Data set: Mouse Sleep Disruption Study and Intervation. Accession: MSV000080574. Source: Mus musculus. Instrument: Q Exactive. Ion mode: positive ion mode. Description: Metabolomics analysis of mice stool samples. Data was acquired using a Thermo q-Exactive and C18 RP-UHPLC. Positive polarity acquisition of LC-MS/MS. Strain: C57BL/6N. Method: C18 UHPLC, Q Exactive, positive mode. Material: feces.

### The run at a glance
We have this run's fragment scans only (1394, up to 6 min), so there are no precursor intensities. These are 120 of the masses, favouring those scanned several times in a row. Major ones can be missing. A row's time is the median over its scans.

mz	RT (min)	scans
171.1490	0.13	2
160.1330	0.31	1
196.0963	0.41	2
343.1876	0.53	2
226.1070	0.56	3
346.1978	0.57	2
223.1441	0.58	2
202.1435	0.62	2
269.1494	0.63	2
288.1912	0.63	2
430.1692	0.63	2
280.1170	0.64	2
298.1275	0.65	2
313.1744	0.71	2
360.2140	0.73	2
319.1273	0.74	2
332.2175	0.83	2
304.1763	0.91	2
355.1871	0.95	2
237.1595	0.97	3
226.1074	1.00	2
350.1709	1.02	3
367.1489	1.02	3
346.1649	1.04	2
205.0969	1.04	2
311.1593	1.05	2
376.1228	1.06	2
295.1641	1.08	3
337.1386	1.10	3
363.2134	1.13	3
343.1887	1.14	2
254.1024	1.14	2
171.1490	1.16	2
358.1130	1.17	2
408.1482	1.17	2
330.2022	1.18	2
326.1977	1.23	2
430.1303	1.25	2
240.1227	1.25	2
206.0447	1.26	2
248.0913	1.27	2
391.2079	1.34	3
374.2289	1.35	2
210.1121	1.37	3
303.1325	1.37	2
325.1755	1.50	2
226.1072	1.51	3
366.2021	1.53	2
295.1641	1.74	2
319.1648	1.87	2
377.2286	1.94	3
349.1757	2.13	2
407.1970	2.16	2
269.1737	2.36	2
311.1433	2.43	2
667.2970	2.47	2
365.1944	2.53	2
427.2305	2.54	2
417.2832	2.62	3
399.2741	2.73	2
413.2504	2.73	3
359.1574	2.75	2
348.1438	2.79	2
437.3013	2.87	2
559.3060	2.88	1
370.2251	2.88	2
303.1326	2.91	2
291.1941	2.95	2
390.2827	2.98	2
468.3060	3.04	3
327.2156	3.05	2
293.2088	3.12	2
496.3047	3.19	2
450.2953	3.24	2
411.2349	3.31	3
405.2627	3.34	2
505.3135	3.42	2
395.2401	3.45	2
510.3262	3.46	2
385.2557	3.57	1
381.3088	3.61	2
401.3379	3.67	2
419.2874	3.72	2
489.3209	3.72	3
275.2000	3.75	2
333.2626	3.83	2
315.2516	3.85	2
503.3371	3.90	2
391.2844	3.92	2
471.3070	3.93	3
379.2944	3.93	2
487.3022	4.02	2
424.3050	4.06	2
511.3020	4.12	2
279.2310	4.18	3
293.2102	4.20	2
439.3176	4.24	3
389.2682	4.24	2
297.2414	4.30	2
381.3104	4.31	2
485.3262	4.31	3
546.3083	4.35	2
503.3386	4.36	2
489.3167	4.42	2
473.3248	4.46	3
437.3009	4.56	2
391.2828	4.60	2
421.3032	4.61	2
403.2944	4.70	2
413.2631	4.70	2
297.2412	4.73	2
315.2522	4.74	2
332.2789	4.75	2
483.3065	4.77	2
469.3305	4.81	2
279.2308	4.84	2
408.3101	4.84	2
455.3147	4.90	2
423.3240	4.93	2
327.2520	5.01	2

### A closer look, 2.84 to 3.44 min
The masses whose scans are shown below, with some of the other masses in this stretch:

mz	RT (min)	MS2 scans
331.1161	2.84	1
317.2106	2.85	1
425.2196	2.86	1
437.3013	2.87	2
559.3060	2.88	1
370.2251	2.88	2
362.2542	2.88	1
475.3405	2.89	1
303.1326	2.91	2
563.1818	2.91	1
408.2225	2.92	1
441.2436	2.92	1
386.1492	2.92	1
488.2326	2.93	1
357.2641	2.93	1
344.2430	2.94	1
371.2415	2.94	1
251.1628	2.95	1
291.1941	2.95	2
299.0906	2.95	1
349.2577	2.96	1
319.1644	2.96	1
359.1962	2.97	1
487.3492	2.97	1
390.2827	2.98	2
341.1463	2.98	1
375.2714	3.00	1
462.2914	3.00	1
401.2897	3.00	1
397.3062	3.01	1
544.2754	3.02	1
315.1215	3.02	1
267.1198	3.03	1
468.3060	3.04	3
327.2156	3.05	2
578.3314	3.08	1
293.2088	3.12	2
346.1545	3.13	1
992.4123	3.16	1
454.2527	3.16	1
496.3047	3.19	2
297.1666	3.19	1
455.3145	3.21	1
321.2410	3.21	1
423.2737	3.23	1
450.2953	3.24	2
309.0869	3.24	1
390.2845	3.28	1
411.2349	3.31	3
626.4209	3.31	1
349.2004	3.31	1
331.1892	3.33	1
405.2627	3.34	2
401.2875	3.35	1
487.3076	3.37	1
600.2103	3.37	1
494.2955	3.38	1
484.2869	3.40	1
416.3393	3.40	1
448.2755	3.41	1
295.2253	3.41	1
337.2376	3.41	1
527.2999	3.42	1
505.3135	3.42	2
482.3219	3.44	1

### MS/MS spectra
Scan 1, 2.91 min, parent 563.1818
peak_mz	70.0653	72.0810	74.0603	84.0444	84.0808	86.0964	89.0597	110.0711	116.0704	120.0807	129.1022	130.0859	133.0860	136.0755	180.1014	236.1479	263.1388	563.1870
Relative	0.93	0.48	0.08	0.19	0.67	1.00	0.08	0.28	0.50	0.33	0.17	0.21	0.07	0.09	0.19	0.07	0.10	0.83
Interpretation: Fragments with one fitting formula: 133.0860 C6H13O3+, 120.0807 C8H10N+, 116.0704 C5H10NO2+, 89.0597 C4H9O2+, 86.0964 C5H12N+, 84.0808 C5H10N+, 84.0444 C4H6NO+, 74.0603 C3H8NO+, 72.0810 C4H10N+, 70.0653 C4H8N+. Ranked ion formulas (unconfirmed): C21H31N4O14+, score 0.17. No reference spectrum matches.

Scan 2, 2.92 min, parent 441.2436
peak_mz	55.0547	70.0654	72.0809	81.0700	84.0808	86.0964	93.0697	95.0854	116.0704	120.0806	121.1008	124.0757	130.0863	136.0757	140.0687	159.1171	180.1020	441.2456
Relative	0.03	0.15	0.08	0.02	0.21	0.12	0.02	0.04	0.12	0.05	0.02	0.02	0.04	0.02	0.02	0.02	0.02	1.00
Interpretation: Fragments with one fitting formula: 159.1171 C12H15+, 120.0806 C8H10N+, 116.0704 C5H10NO2+, 95.0854 C7H11+, 93.0697 C7H9+, 86.0964 C5H12N+, 84.0808 C5H10N+, 81.0700 C6H9+, 72.0809 C4H10N+, 70.0654 C4H8N+, 55.0547 C4H7+. Ranked ion formulas (unconfirmed): C18H37N2O10+, score 0.17. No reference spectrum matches.

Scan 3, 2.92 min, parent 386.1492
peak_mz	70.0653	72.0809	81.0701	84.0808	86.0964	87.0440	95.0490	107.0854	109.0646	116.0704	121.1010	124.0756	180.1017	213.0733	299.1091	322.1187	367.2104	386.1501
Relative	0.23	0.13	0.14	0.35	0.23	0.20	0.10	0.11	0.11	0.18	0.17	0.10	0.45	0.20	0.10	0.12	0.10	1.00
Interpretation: Fragments with one fitting formula: 116.0704 C5H10NO2+, 107.0854 C8H11+, 87.0440 C4H7O2+, 86.0964 C5H12N+, 84.0808 C5H10N+, 81.0701 C6H9+, 72.0809 C4H10N+, 70.0653 C4H8N+. No confident formula. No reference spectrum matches.

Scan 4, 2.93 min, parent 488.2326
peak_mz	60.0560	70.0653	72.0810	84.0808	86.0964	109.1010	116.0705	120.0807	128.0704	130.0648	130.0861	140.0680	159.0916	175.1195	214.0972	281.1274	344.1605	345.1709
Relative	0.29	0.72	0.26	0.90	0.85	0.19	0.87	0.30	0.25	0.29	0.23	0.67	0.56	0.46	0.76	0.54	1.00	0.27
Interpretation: Likely formula C20H33N5O9 ([M+H]+, ion C20H34N5O9+). A better scan would help confirm this.
Assigned peaks:
m/z 70.0653 C4H8N+
m/z 72.0810 C4H10N+
m/z 84.0808 C5H10N+
m/z 86.0964 C5H12N+
m/z 109.1010 C8H13+
m/z 116.0705 C5H10NO2+
m/z 120.0807 C8H10N+
m/z 128.0704 C6H10NO2+
m/z 130.0648 C9H8N+
m/z 159.0916 C10H11N2+
m/z 175.1195 C6H15N4O2+
m/z 214.0972 C12H12N3O+
m/z 281.1274 C17H17N2O2+
m/z 344.1605 C18H22N3O4+
Ranked candidates for C20H33N5O9 [M+H]+:
Ac-SDKP, CC(=O)NC(CO)C(=O)NC(CC(=O)O)C(=O)NC(CCCCN)C(=O)N1CCCC1C(=O)O: 37%
none of these: 63%

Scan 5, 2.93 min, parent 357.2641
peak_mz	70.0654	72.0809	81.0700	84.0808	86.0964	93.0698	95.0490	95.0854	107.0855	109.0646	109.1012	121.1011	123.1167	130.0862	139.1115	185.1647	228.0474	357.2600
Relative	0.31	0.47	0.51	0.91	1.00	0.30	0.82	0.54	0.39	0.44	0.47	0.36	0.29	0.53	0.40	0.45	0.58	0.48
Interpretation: Fragments with one fitting formula: 123.1167 C9H15+, 109.1012 C8H13+, 107.0855 C8H11+, 95.0854 C7H11+, 93.0698 C7H9+, 86.0964 C5H12N+, 84.0808 C5H10N+, 81.0700 C6H9+, 72.0809 C4H10N+, 70.0654 C4H8N+. No confident formula. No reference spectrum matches.

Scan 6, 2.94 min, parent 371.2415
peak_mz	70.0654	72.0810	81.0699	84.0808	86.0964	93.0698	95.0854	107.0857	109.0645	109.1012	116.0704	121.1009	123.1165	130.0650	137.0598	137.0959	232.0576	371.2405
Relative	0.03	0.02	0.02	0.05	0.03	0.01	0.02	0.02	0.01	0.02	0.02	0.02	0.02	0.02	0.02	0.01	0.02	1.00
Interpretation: Fragments with one fitting formula: 130.0650 C9H8N+, 123.1165 C9H15+, 116.0704 C5H10NO2+, 109.1012 C8H13+, 107.0857 C8H11+, 95.0854 C7H11+, 93.0698 C7H9+, 86.0964 C5H12N+, 84.0808 C5H10N+, 81.0699 C6H9+, 72.0810 C4H10N+, 70.0654 C4H8N+. No confident formula. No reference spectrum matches.

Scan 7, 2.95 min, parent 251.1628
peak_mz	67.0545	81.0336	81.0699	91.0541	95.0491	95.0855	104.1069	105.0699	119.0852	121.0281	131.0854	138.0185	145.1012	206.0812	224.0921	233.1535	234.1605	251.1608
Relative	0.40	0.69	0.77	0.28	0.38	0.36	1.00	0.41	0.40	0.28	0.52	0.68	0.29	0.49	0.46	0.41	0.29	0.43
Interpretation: Mass differences fit H2O to 233.1535. Fragments with one fitting formula: 145.1012 C11H13+, 131.0854 C10H11+, 119.0852 C9H11+, 105.0699 C8H9+, 104.1069 C5H14NO+, 95.0855 C7H11+, 91.0541 C7H7+, 81.0699 C6H9+, 81.0336 C5H5O+, 67.0545 C5H7+. No confident formula. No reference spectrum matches.

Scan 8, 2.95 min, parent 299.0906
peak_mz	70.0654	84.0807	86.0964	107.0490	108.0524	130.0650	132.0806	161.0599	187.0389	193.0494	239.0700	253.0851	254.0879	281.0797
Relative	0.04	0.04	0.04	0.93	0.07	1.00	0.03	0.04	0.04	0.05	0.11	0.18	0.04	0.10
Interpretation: Likely formula C17H14O5 ([M+H]+, ion C17H15O5+).
Assigned peaks:
m/z 107.0490 C7H7O+
m/z 193.0494 C10H9O4+
m/z 239.0700 C15H11O3+ (C2H4O2 lost)
m/z 253.0851 C16H13O3+ (CH2O2 lost)
m/z 281.0797 C17H13O4+ (H2O lost)
Ranked candidates for C17H14O5 [M+H]+:
O=C1C=C(c2ccc(O)cc2O)C(Cc2ccc(O)cc2)O1: 50%
Eutypoid D, O=C1OCC(Cc2ccc(O)cc2)=C1c1cc(O)cc(O)c1: 4%
O=C(O)C=C1c2ccc(O)cc2OC1Cc1ccc(O)cc1: 4%
none of these: 42%

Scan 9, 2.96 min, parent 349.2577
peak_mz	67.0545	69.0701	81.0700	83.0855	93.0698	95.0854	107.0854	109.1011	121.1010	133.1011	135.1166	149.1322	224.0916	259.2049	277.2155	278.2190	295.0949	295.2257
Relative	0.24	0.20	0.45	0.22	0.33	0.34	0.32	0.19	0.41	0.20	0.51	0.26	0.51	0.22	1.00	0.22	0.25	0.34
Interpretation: Mass differences fit 3 H2O to 295.2257. Fragments with one fitting formula: 149.1322 C11H17+, 135.1166 C10H15+, 133.1011 C10H13+, 109.1011 C8H13+, 107.0854 C8H11+, 95.0854 C7H11+, 93.0698 C7H9+, 83.0855 C6H11+, 81.0700 C6H9+, 69.0701 C5H9+, 67.0545 C5H7+. No confident formula. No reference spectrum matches.

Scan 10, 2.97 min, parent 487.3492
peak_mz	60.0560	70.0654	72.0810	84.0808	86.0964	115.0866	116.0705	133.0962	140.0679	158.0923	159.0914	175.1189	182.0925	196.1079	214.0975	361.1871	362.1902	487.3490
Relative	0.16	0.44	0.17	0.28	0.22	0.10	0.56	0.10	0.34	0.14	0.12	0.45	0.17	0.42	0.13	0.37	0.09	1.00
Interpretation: [M+Na]+ of C27H48N2O4; probably 1,3-diaminopropane-CA, CC(CCC(=O)NCCCN)C1CCC2C3C(O)CC4CC(O)CCC4(C)C3CC(O)C12C or a near isomer. Class: Steroids and steroid derivatives. This ion alone may not settle the call.
Assigned peaks:
m/z 70.0654 C4H8N+
m/z 72.0810 C4H10N+
m/z 84.0808 C5H10N+
m/z 86.0964 C5H12N+
m/z 115.0866 C5H11N2O+
m/z 116.0705 C5H10NO2+
m/z 133.0962 C5H13N2O2+
m/z 140.0679 C5H11NNaO2+
m/z 159.0914 C10H11N2+
m/z 182.0925 C10H14O3+•
m/z 487.3490 precursor

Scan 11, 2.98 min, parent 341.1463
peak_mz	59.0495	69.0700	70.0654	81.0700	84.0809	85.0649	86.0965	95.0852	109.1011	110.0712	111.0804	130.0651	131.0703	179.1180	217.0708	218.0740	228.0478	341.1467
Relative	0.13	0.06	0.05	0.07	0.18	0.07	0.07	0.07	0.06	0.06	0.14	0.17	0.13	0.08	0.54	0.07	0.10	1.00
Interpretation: Ion formula probably C17H22N2NaO4+. This ion alone may not settle the call.
Assigned peaks:
m/z 59.0495 C3H7O+
m/z 69.0700 C5H9+
m/z 70.0654 C4H8N+
m/z 81.0700 C6H9+
m/z 84.0809 C5H10N+
m/z 85.0649 C5H9O+
m/z 86.0965 C5H12N+
m/z 95.0852 C7H11+
m/z 109.1011 C8H13+
m/z 111.0804 C7H11O+
m/z 130.0651 C9H8N+
m/z 131.0703 C6H11O3+
m/z 179.1180 C10H15N2O+
m/z 217.0708 C10H12NNaO3+•
m/z 341.1467 precursor

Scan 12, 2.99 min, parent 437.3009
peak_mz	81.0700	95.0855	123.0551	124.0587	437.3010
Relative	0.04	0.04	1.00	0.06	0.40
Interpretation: Ranked ion formulas (unconfirmed): C24H41N2O5+, score 0.60. If C24H41N2O5+: peaks explained: 123.0551 C6H7N2O+, 81.0700 C6H9+. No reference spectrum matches.

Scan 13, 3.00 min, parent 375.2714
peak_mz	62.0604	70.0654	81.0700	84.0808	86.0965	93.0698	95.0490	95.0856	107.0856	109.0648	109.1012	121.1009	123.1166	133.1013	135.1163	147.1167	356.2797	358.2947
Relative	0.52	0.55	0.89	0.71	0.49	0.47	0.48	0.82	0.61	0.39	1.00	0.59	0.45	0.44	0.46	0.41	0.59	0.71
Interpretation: Fragments with one fitting formula: 147.1167 C11H15+, 135.1163 C10H15+, 133.1013 C10H13+, 123.1166 C9H15+, 109.1012 C8H13+, 107.0856 C8H11+, 95.0856 C7H11+, 93.0698 C7H9+, 86.0965 C5H12N+, 84.0808 C5H10N+, 81.0700 C6H9+, 70.0654 C4H8N+, 62.0604 C2H8NO+. No confident formula. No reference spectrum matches.

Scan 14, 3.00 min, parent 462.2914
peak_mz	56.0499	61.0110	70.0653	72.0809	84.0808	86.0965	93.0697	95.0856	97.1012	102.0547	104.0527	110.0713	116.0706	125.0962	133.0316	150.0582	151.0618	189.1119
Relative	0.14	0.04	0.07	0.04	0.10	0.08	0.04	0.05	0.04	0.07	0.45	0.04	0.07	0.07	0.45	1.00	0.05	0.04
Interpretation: Ion formula probably C23H44NO6S+.
Assigned peaks:
m/z 56.0499 C3H6N+
m/z 61.0110 C2H5S+
m/z 70.0653 C4H8N+
m/z 72.0809 C4H10N+
m/z 84.0808 C5H10N+
m/z 86.0965 C5H12N+
m/z 95.0856 C7H11+
m/z 97.1012 C7H13+
m/z 102.0547 C4H8NO2+
m/z 104.0527 C4H10NS+
m/z 116.0706 C5H10NO2+
m/z 125.0962 C8H13O+
m/z 133.0316 C5H9O2S+
m/z 150.0582 C5H12NO2S+
m/z 189.1119 C9H17O4+

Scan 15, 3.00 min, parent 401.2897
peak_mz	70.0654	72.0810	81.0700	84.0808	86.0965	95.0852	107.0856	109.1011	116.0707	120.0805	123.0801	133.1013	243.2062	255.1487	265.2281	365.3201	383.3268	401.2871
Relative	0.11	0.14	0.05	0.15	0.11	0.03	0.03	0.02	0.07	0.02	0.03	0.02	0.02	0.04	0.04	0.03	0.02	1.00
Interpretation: Fragments with one fitting formula: 133.1013 C10H13+, 120.0805 C8H10N+, 116.0707 C5H10NO2+, 109.1011 C8H13+, 107.0856 C8H11+, 95.0852 C7H11+, 86.0965 C5H12N+, 84.0808 C5H10N+, 81.0700 C6H9+, 72.0810 C4H10N+, 70.0654 C4H8N+. Ranked ion formulas (unconfirmed): C23H37N4O2+, score 0.12. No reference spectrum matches.

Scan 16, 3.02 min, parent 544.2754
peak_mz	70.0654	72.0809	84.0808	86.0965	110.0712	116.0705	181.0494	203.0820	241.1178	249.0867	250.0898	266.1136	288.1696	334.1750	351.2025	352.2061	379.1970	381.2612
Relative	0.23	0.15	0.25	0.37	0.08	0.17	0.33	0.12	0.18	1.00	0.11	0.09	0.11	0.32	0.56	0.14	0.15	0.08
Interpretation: Fragments with one fitting formula: 116.0705 C5H10NO2+, 86.0965 C5H12N+, 84.0808 C5H10N+, 72.0809 C4H10N+, 70.0654 C4H8N+. No confident formula. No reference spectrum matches.

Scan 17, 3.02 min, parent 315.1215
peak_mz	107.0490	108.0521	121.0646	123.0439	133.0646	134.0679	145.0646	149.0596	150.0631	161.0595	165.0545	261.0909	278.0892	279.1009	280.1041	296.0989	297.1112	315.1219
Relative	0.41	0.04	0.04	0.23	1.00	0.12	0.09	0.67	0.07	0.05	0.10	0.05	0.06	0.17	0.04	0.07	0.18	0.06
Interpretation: Likely formula C18H18O5 ([M+H]+, ion C18H19O5+). Class: Furanoid lignans.
Assigned peaks:
m/z 107.0490 C7H7O+
m/z 121.0646 C8H9O+
m/z 123.0439 C7H7O2+
m/z 133.0646 C9H9O+
m/z 145.0646 C10H9O+
m/z 149.0596 C9H9O2+
m/z 161.0595 C10H9O2+
m/z 165.0545 C9H9O3+
m/z 261.0909 C18H13O2+ (3 H2O lost)
m/z 279.1009 C18H15O3+ (2 H2O lost)
m/z 297.1112 C18H17O4+ (H2O lost)
m/z 315.1219 precursor
Ranked candidates for C18H18O5 [M+H]+:
5-Hydroxyenterolactone, O=C1OCC(Cc2cccc(O)c2)C1Cc1cc(O)cc(O)c1: 26%
4'-Hydroxyenterolactone, O=C1OCC(Cc2ccc(O)c(O)c2)C1Cc1cccc(O)c1: 10%
4-Hydroxyenterolactone, O=C1OCC(Cc2cccc(O)c2)C1Cc1ccc(O)c(O)c1: 8%
6'-Hydroxyenterolactone, O=C1OCC(Cc2cc(O)ccc2O)C1Cc1cccc(O)c1: 4%
6-Hydroxyenterolactone, O=C1OCC(Cc2cccc(O)c2)C1Cc1cc(O)ccc1O: 4%
none of these: 48%

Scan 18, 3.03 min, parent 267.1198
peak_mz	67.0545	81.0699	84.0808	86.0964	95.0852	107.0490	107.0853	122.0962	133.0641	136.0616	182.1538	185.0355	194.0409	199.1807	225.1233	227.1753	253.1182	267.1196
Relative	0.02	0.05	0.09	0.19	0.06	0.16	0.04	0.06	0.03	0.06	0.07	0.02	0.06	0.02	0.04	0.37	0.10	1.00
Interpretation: Fragments with one fitting formula: 122.0962 C8H12N+, 107.0853 C8H11+, 95.0852 C7H11+, 86.0964 C5H12N+, 84.0808 C5H10N+, 81.0699 C6H9+, 67.0545 C5H7+. No confident formula. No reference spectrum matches.

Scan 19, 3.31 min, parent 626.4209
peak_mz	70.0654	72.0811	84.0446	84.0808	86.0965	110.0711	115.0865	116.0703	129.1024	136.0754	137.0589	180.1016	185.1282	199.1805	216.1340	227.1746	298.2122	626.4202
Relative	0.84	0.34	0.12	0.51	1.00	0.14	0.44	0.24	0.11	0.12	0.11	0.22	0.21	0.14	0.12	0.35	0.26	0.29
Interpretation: Ion formula C30H56N7O7+; adduct and structure open. Class: Carboxylic acids and derivatives. A better scan would help confirm this.
Assigned peaks:
m/z 70.0654 C4H8N+
m/z 72.0811 C4H10N+
m/z 84.0446 C4H6NO+
m/z 84.0808 C5H10N+
m/z 86.0965 C5H12N+
m/z 110.0711 C5H8N3+
m/z 115.0865 C5H11N2O+
m/z 116.0703 C5H10NO2+
m/z 129.1024 C6H13N2O+
m/z 136.0754 C8H10NO+
m/z 137.0589 C8H9O2+
m/z 180.1016 C10H14NO2+
m/z 185.1282 C9H17N2O2+
m/z 199.1805 C11H23N2O+
m/z 216.1340 C9H18N3O3+
m/z 227.1746 C12H23N2O2+
m/z 298.2122 C15H28N3O3+
m/z 626.4202 precursor

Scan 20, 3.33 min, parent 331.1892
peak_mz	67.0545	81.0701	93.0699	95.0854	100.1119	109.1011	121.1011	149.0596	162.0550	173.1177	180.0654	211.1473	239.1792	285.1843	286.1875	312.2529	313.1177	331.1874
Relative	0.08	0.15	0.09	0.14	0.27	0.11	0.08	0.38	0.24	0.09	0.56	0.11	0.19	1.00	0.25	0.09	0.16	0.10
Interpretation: Likely formula C20H26O4 ([M+H]+, ion C20H27O4+).
Assigned peaks:
m/z 67.0545 C5H7+
m/z 81.0701 C6H9+
m/z 93.0699 C7H9+
m/z 95.0854 C7H11+
m/z 109.1011 C8H13+
m/z 149.0596 C9H9O2+
m/z 173.1177 C9H17O3+
m/z 211.1473 C16H19+
m/z 239.1792 C18H23+ (C2H4O4 lost)
m/z 285.1843 C19H25O2+ (CH2O2 lost)
m/z 331.1874 precursor

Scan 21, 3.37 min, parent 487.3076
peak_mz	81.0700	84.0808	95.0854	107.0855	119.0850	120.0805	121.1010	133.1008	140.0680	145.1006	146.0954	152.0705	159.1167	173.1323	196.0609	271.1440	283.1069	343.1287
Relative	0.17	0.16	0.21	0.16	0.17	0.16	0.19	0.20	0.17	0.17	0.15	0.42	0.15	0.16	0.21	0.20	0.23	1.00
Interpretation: Fragments with one fitting formula: 173.1323 C13H17+, 159.1167 C12H15+, 146.0954 C10H12N+, 145.1006 C11H13+, 133.1008 C10H13+, 120.0805 C8H10N+, 119.0850 C9H11+, 107.0855 C8H11+, 95.0854 C7H11+, 84.0808 C5H10N+, 81.0700 C6H9+. No confident formula. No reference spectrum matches.

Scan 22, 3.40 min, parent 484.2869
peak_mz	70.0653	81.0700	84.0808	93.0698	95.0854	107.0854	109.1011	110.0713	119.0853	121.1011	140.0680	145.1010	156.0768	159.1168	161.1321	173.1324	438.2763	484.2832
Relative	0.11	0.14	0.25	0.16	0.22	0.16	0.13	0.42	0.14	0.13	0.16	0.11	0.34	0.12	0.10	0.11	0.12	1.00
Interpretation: Fragments with one fitting formula: 173.1324 C13H17+, 161.1321 C12H17+, 159.1168 C12H15+, 145.1010 C11H13+, 119.0853 C9H11+, 109.1011 C8H13+, 107.0854 C8H11+, 95.0854 C7H11+, 93.0698 C7H9+, 84.0808 C5H10N+, 81.0700 C6H9+, 70.0653 C4H8N+. No confident formula. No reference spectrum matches.

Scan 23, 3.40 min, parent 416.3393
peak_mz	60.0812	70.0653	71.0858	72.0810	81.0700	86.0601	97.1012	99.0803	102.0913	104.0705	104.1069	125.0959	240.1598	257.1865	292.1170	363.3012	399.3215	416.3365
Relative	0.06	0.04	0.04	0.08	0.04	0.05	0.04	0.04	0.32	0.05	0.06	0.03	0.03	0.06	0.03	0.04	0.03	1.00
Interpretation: Fragments with one fitting formula: 104.1069 C5H14NO+, 104.0705 C4H10NO2+, 97.1012 C7H13+, 86.0601 C4H8NO+, 81.0700 C6H9+, 72.0810 C4H10N+, 71.0858 C5H11+, 70.0653 C4H8N+, 60.0812 C3H10N+. No confident formula. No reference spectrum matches.

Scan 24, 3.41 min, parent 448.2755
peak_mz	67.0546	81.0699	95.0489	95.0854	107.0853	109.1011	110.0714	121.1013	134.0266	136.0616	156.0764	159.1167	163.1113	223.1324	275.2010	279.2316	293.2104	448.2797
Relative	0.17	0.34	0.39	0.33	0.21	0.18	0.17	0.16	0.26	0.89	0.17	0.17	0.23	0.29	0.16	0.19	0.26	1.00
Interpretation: Fragments with one fitting formula: 159.1167 C12H15+, 109.1011 C8H13+, 107.0853 C8H11+, 95.0854 C7H11+, 81.0699 C6H9+, 67.0546 C5H7+. No confident formula. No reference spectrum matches.

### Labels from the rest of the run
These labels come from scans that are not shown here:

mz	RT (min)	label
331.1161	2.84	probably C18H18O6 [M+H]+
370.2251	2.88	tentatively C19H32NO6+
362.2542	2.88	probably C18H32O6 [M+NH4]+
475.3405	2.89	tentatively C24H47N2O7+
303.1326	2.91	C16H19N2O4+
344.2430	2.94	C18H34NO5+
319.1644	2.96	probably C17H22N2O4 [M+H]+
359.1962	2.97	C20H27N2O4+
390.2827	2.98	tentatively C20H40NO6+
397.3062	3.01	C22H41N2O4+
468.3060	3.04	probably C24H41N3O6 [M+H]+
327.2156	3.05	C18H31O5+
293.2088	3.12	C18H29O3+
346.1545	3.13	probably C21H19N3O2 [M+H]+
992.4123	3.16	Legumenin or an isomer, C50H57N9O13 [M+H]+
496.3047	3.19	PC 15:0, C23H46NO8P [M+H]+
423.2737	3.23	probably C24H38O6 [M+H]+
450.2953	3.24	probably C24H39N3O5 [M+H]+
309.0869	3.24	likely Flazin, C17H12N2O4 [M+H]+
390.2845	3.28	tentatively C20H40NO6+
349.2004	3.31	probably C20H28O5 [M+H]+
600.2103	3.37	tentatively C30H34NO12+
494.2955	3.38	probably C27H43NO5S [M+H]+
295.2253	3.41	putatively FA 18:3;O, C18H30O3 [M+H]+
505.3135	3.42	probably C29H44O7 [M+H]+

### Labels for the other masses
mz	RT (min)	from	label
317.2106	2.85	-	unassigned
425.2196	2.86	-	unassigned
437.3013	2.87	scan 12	unassigned
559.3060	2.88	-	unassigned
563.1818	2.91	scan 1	unassigned
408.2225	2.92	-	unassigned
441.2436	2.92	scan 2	unassigned
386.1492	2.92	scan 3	unassigned
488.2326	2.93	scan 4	probably C20H33N5O9 [M+H]+
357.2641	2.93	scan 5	unassigned
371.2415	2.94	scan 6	unassigned
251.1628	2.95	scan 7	unassigned
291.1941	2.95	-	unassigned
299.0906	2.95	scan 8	probably C17H14O5 [M+H]+
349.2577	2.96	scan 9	unassigned
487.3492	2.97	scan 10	likely 1,3-diaminopropane-CA or an isomer, C27H48N2O4 [M+Na]+
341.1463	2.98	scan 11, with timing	probably [M+Na]+ of the molecule that gives 319.1644 (C17H22N2O4)
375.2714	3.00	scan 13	unassigned
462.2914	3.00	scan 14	tentatively C23H44NO6S+
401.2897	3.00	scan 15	unassigned
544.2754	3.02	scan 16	unassigned
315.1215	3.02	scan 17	probably C18H18O5 [M+H]+
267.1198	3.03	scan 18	unassigned
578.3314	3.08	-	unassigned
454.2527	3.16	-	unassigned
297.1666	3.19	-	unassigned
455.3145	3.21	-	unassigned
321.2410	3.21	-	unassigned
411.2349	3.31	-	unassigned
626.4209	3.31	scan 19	probably C30H56N7O7+
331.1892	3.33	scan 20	probably C20H26O4 [M+H]+
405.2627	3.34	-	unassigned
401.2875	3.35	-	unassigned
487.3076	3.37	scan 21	unassigned
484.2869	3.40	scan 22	unassigned
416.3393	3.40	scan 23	unassigned
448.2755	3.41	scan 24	unassigned
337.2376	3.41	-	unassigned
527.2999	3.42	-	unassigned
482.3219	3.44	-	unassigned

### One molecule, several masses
- At 2.96 min, 2 masses probably come from one molecule, C17H22N2O4: 319.1644 [M+H]+ and 341.1463 [M+Na]+.